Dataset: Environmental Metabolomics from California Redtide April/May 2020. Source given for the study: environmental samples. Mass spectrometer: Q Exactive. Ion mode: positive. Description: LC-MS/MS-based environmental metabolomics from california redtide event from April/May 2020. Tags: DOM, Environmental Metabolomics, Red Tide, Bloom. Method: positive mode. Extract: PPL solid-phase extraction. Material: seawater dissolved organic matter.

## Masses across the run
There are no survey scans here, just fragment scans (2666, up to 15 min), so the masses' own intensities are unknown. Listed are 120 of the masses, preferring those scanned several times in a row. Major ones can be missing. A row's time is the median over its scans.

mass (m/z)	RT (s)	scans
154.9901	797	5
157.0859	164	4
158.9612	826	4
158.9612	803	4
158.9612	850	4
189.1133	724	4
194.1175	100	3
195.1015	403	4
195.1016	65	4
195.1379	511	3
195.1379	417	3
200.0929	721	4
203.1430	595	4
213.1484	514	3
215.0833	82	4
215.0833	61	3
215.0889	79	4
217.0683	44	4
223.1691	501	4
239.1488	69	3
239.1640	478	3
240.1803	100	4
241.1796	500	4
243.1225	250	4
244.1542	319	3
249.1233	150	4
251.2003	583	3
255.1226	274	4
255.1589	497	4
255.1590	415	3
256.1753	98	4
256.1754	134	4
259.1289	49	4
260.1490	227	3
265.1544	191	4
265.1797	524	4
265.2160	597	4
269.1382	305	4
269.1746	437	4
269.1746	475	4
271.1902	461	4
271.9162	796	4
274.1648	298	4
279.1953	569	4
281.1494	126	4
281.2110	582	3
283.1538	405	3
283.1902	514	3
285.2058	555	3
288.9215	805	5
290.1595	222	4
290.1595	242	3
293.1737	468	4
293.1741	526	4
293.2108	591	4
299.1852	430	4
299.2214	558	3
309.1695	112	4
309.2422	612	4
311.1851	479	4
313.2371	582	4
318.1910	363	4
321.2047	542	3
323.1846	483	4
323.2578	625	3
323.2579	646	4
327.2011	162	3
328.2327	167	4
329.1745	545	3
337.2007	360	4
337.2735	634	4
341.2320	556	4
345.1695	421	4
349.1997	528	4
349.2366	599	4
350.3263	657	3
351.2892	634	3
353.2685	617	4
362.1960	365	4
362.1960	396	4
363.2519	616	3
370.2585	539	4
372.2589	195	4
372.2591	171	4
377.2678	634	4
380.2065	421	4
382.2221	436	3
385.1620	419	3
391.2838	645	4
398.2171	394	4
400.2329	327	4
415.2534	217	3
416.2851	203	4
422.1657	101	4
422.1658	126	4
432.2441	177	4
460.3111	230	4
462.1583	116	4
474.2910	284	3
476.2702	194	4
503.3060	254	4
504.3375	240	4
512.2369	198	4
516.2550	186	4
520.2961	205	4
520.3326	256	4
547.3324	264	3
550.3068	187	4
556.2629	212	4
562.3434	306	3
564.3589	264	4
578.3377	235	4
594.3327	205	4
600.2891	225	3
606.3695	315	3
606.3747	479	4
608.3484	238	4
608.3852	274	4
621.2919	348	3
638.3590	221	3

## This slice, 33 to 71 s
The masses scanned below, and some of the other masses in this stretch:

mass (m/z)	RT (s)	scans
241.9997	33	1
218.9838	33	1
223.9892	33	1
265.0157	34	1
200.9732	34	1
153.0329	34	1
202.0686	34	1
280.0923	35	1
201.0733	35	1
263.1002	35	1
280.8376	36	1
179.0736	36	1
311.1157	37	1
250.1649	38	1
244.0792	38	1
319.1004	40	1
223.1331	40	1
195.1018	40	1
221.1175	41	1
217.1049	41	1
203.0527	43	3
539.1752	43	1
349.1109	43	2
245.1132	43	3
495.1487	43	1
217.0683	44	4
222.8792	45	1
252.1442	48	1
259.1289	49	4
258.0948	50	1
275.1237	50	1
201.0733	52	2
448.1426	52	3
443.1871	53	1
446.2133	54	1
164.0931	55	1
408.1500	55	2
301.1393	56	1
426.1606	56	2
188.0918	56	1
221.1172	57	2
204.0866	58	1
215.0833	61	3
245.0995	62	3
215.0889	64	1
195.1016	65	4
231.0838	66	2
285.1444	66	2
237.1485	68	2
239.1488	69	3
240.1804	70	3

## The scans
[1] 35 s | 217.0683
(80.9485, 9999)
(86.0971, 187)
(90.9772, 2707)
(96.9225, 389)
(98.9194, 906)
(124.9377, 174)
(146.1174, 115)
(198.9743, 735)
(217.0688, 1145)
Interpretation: Reads as inorganic or metal-containing ion. Estimated probability 0.80.

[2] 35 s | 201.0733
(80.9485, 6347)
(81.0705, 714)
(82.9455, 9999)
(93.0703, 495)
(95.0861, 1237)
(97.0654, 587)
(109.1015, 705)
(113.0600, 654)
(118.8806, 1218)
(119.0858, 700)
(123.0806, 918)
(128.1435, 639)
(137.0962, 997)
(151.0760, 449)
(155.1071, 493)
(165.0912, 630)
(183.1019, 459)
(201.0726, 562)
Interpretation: Ion formula probably C7H14NaO5+. The call may need more than this one scan. Much of the strong signal is not assigned to this ion.

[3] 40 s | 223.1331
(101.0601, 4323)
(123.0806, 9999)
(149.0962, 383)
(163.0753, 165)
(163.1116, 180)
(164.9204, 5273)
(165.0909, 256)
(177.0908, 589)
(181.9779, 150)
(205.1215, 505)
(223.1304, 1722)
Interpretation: Ion C13H19O3+, likely [M+H]+ of C13H18O3; structure open. Estimated probability 0.89.

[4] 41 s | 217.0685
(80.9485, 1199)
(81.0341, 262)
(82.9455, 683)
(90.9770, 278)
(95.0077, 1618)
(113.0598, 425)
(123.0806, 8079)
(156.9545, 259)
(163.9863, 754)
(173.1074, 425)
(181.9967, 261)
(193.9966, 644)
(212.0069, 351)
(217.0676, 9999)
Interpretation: Ion formula probably C7H14NaO6+. A better scan would help confirm this.

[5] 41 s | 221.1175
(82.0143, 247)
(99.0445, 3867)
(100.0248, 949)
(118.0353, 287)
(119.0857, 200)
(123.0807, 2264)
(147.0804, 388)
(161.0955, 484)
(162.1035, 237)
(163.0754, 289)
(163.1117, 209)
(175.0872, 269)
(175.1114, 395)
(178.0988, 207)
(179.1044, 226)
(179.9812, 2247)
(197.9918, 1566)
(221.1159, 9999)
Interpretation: Losses from the precursor: CH2O2 to 175.1114. By mass alone: 163.1117 C11H15O+, 147.0804 C10H11O+, 119.0857 C9H11+, 99.0445 C5H7O2+. Formula: undetermined. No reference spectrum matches.

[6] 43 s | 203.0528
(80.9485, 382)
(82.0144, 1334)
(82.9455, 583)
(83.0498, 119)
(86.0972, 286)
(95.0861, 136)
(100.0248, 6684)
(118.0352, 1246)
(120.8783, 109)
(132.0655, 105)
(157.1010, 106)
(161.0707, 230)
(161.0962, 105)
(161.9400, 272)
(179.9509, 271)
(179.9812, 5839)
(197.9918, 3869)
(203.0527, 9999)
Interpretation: Ion formula probably C6H12NaO6+. A better scan would help confirm this. Much of the strong signal is not assigned to this ion.

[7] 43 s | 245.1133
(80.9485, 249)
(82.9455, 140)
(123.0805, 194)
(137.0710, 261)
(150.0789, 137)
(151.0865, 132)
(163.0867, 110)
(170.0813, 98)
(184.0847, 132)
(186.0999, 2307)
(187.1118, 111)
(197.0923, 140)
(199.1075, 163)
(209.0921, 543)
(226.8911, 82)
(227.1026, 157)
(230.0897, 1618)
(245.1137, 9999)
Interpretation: Losses from the precursor: 2 H2O to 209.0921. Likely Palythine, COC1=C(NCC(=O)O)CC(O)(CO)CC1=N (C10H16N2O5, [M+H]+). Estimated probability 0.78. Class: Carboxylic acids and derivatives.
Possible structures for C10H16N2O5 [M+H]+ (probability):
Palythine, COC1=C(NCC(=O)O)CC(O)(CO)CC1=N: 78%
none of these: 22%

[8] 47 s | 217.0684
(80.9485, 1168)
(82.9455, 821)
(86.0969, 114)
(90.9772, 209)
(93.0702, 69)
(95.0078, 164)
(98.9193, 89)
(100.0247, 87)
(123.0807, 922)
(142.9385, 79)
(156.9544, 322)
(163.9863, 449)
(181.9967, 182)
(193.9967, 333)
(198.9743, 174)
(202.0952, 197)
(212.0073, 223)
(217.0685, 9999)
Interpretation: Ion formula probably C7H14NaO6+. A better scan would help confirm this.

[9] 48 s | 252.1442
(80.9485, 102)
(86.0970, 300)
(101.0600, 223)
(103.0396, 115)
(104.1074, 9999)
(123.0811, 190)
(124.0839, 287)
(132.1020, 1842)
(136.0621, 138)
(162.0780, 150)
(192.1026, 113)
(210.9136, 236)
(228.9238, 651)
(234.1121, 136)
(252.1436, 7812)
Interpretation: Ion C10H22NO6+, likely [M]+ of C10H22NO6; structure open. Estimated probability 0.79.
Possible structures for C10H22NO6 [M]+ (probability):
C[N+](C)(C)CCOC(=O)C(O)C(O)C(O)CO (in silico): 20%
none of these: 80%

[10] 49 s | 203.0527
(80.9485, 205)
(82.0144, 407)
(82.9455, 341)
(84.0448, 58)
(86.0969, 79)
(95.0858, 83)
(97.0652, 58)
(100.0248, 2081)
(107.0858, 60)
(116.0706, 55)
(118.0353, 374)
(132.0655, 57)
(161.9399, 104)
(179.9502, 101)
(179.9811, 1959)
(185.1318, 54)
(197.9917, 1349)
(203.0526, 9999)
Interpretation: Ion formula probably C6H12NaO6+. A better scan would help confirm this.

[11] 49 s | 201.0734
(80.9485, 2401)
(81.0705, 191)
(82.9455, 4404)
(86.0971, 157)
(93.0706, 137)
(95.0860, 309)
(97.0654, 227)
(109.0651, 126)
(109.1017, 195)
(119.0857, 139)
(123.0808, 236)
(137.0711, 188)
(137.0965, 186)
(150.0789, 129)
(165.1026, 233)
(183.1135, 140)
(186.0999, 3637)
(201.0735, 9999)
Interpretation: Ion formula probably C7H14NaO5+. The call may need more than this one scan.

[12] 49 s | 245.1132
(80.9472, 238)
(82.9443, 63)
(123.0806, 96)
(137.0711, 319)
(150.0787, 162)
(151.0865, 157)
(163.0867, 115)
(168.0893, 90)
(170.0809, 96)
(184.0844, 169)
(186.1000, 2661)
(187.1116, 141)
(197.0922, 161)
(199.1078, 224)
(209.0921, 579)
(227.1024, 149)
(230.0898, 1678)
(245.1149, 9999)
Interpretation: Losses from the precursor: 2 H2O to 209.0921. Likely Palythine, COC1=C(NCC(=O)O)CC(O)(CO)CC1=N (C10H16N2O5, [M+H]+). Estimated probability 0.79. Class: Carboxylic acids and derivatives.
Possible structures for C10H16N2O5 [M+H]+ (probability):
Palythine, COC1=C(NCC(=O)O)CC(O)(CO)CC1=N: 79%
none of these: 21%

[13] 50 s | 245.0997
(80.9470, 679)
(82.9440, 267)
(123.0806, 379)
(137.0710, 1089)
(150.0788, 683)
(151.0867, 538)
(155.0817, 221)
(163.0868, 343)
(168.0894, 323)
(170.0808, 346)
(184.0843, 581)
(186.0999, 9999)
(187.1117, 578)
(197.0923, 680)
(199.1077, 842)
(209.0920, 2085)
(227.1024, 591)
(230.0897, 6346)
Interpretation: Ion formula probably C9H18NaO6+. A better scan would help confirm this.

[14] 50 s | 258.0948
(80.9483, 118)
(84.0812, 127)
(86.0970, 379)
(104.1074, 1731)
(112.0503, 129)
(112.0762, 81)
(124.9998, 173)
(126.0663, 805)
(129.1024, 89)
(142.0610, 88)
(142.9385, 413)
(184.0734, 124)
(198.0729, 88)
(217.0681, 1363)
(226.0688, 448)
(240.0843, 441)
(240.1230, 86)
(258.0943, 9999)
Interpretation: Losses from the precursor: H2O to 240.0843, CH4O to 226.0688. Ion formula probably C9H17NNaO6+. Another ion of the same compound would help confirm this. Estimated probability 0.65.

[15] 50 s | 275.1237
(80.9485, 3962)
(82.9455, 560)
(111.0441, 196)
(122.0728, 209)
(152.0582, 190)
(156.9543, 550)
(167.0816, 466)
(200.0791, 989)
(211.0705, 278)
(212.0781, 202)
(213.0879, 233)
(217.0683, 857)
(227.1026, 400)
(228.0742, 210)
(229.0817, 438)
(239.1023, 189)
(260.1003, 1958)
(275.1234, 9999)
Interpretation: Losses from the precursor: C2H6O to 229.0817. Ion C11H19N2O6+, likely [M+H]+ of C11H18N2O6; structure open.

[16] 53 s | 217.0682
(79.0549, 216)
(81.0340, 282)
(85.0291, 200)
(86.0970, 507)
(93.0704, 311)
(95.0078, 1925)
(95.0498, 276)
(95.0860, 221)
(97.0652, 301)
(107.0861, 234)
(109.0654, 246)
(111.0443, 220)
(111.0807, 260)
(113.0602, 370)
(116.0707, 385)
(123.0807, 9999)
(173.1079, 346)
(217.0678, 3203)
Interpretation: Ion formula probably C7H14NaO6+. A better scan would help confirm this.

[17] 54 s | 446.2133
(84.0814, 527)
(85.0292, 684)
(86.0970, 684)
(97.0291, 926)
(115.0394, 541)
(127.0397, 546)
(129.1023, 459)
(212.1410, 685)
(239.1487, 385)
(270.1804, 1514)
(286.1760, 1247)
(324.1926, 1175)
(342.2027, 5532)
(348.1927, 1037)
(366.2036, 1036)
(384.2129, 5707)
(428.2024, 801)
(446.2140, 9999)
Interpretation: By mass alone: 127.0397 C6H7O3+, 115.0394 C5H7O3+, 97.0291 C5H5O2+, 86.0970 C5H12N+, 84.0814 C5H10N+. Formula candidates: C19H32N3O9+ 0.69. The first would be C19H31N3O9 as [M+H]+. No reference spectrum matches.

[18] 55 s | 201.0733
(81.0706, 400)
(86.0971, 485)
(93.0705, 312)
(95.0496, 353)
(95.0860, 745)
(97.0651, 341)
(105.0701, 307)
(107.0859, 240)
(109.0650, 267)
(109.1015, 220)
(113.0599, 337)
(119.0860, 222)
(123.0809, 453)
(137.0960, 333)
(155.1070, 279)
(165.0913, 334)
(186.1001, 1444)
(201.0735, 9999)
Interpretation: Formula: undetermined. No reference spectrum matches.

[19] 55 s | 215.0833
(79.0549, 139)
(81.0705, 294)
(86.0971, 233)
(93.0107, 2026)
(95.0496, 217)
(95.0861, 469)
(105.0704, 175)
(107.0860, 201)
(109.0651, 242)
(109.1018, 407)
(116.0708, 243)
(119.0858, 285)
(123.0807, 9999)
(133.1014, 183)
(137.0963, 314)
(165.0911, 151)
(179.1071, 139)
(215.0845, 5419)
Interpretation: Formula candidates: C11H16ClO2+ 0.40. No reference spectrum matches.

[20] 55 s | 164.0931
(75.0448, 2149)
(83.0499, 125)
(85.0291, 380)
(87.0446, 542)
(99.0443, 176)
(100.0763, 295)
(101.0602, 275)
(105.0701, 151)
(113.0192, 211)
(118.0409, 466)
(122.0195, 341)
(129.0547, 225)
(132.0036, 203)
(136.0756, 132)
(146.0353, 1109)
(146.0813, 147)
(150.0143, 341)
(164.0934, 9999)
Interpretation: Ion formula probably C7H10N5+. The call may need more than this one scan.

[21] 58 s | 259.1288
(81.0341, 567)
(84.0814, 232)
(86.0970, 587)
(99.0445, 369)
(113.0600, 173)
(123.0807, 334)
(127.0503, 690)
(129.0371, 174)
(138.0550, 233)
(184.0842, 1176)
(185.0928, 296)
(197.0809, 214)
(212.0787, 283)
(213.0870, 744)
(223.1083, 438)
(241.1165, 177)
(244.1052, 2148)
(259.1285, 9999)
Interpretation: Losses from the precursor: 2 H2O to 223.1083, C2H6O to 213.0870. Ion C11H19N2O5+, likely [M+H]+ of C11H18N2O5; structure open. Estimated probability 0.90.

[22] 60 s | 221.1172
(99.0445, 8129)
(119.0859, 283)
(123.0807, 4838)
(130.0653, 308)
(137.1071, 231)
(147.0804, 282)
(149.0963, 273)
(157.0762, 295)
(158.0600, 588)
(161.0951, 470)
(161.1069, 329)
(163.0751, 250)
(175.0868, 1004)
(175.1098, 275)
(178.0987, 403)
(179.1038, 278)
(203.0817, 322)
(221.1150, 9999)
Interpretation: By mass alone: 99.0445 C5H7O2+. Formula candidates: C13H17O3+ 0.95. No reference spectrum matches.

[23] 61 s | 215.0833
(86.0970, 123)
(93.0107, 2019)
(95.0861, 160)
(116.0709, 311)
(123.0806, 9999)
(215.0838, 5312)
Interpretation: Formula candidates: C11H16ClO2+ 0.38. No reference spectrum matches.

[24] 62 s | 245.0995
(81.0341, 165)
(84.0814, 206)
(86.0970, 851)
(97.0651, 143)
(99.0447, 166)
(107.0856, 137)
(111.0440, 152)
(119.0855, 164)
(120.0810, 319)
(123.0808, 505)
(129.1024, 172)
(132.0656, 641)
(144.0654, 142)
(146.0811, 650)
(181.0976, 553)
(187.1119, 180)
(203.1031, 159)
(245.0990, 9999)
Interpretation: By mass alone: 129.1024 C6H13N2O+, 120.0810 C8H10N+, 86.0970 C5H12N+, 84.0814 C5H10N+, 81.0341 C5H5O+. Often a marker: 120.0810 (phenylalanine immonium), 86.0970 (leucine or isoleucine immonium), 84.0814 (lysine or pipecolate immonium); isomers are possible. Formula: undetermined. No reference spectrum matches.

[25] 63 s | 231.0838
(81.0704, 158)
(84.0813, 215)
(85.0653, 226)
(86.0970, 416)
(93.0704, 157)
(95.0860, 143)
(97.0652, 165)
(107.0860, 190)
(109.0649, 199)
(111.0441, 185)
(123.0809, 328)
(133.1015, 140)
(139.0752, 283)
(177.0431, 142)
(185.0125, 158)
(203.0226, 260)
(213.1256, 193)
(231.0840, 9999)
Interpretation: By mass alone: 107.0860 C8H11+, 93.0704 C7H9+, 85.0653 C5H9O+, 84.0813 C5H10N+, 81.0704 C6H9+. Often a marker: 84.0813 (lysine or pipecolate immonium); isomers are possible. Formula: undetermined. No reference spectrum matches.

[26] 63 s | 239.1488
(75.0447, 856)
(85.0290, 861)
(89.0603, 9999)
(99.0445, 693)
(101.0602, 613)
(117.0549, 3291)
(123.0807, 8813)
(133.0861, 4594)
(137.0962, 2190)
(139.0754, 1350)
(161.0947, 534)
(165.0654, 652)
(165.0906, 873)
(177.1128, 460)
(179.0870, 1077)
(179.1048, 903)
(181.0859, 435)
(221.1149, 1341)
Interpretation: Tentatively pentaethylene glycol, OCCOCCOCCOCCOCCO (C10H22O6, [M+H]+). Estimated probability 0.59.
Possible structures for C10H22O6 [M+H]+ (probability):
pentaethylene glycol, OCCOCCOCCOCCOCCO: 59%
none of these: 41%

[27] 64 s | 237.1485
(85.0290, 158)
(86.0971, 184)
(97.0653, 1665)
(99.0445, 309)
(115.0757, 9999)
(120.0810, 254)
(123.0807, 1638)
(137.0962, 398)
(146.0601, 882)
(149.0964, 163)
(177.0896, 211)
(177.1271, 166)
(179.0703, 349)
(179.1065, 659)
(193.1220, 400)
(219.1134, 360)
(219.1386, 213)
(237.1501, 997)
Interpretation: Ion C14H21O3+, likely [M+H]+ of C14H20O3; structure open. Estimated probability 0.85.

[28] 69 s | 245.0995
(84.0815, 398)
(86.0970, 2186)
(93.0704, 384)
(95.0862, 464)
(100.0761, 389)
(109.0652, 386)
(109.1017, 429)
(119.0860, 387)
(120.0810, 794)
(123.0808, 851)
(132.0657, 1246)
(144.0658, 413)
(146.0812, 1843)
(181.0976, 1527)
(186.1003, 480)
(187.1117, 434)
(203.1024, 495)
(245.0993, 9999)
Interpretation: By mass alone: 120.0810 C8H10N+, 119.0860 C9H11+, 100.0761 C5H10NO+, 95.0862 C7H11+, 86.0970 C5H12N+. Often a marker: 120.0810 (phenylalanine immonium), 86.0970 (leucine or isoleucine immonium); isomers are possible. Formula: undetermined. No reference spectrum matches.

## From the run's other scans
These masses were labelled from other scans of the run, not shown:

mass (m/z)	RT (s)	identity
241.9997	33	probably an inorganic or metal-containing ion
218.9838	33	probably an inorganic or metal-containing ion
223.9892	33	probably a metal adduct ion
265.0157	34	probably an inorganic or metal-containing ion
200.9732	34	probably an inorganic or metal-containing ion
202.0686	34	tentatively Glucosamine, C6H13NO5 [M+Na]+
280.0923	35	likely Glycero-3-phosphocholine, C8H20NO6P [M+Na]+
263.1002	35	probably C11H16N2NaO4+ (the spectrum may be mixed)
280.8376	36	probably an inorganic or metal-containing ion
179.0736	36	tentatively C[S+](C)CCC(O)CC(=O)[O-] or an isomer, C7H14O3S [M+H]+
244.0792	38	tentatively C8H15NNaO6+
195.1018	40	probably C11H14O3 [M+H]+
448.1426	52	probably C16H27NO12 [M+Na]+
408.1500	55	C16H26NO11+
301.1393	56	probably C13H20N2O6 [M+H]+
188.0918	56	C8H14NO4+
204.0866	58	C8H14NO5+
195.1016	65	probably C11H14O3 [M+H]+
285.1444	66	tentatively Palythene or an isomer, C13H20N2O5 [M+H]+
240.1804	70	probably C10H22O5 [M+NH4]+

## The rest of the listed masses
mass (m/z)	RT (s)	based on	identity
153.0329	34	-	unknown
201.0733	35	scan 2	tentatively C7H14NaO5+ (the spectrum may be mixed)
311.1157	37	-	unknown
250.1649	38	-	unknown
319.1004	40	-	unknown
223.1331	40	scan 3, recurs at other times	probably C13H18O3 [M+H]+ (perhaps background, or a peak's tail)
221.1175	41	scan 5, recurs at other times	unknown (perhaps background, or a peak's tail)
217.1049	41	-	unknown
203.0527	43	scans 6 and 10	tentatively C6H12NaO6+ (the spectrum may be mixed)
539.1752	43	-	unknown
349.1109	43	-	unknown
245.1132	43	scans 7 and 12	likely Palythine, C10H16N2O5 [M+H]+
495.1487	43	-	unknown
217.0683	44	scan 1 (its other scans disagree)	probably an inorganic or metal-containing ion
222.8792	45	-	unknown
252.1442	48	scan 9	probably C10H22NO6 [M]+
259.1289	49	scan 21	probably C11H18N2O5 [M+H]+
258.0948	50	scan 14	tentatively C9H17NNaO6+
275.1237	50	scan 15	probably C11H18N2O6 [M+H]+
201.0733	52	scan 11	tentatively C7H14NaO5+
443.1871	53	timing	probably [M+NH4]+ of the molecule that gives 448.1426 (C16H27NO12)
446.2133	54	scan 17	unknown
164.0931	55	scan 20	tentatively C7H10N5+
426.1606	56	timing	probably [M+H]+ of the molecule that gives 448.1426 (C16H27NO12)
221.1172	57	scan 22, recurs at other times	unknown (perhaps background, or a peak's tail)
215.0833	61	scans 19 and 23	unknown
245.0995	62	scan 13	tentatively C9H18NaO6+
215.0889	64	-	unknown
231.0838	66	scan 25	unknown
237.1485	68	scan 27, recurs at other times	probably C14H20O3 [M+H]+ (perhaps background, or a peak's tail)
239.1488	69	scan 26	tentatively pentaethylene glycol, C10H22O6 [M+H]+, usually a lab contaminant

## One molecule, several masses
- At 52 s, 3 masses probably come from one molecule, C16H27NO12: 448.1426 [M+Na]+, 426.1606 [M+H]+ and 443.1871 [M+NH4]+.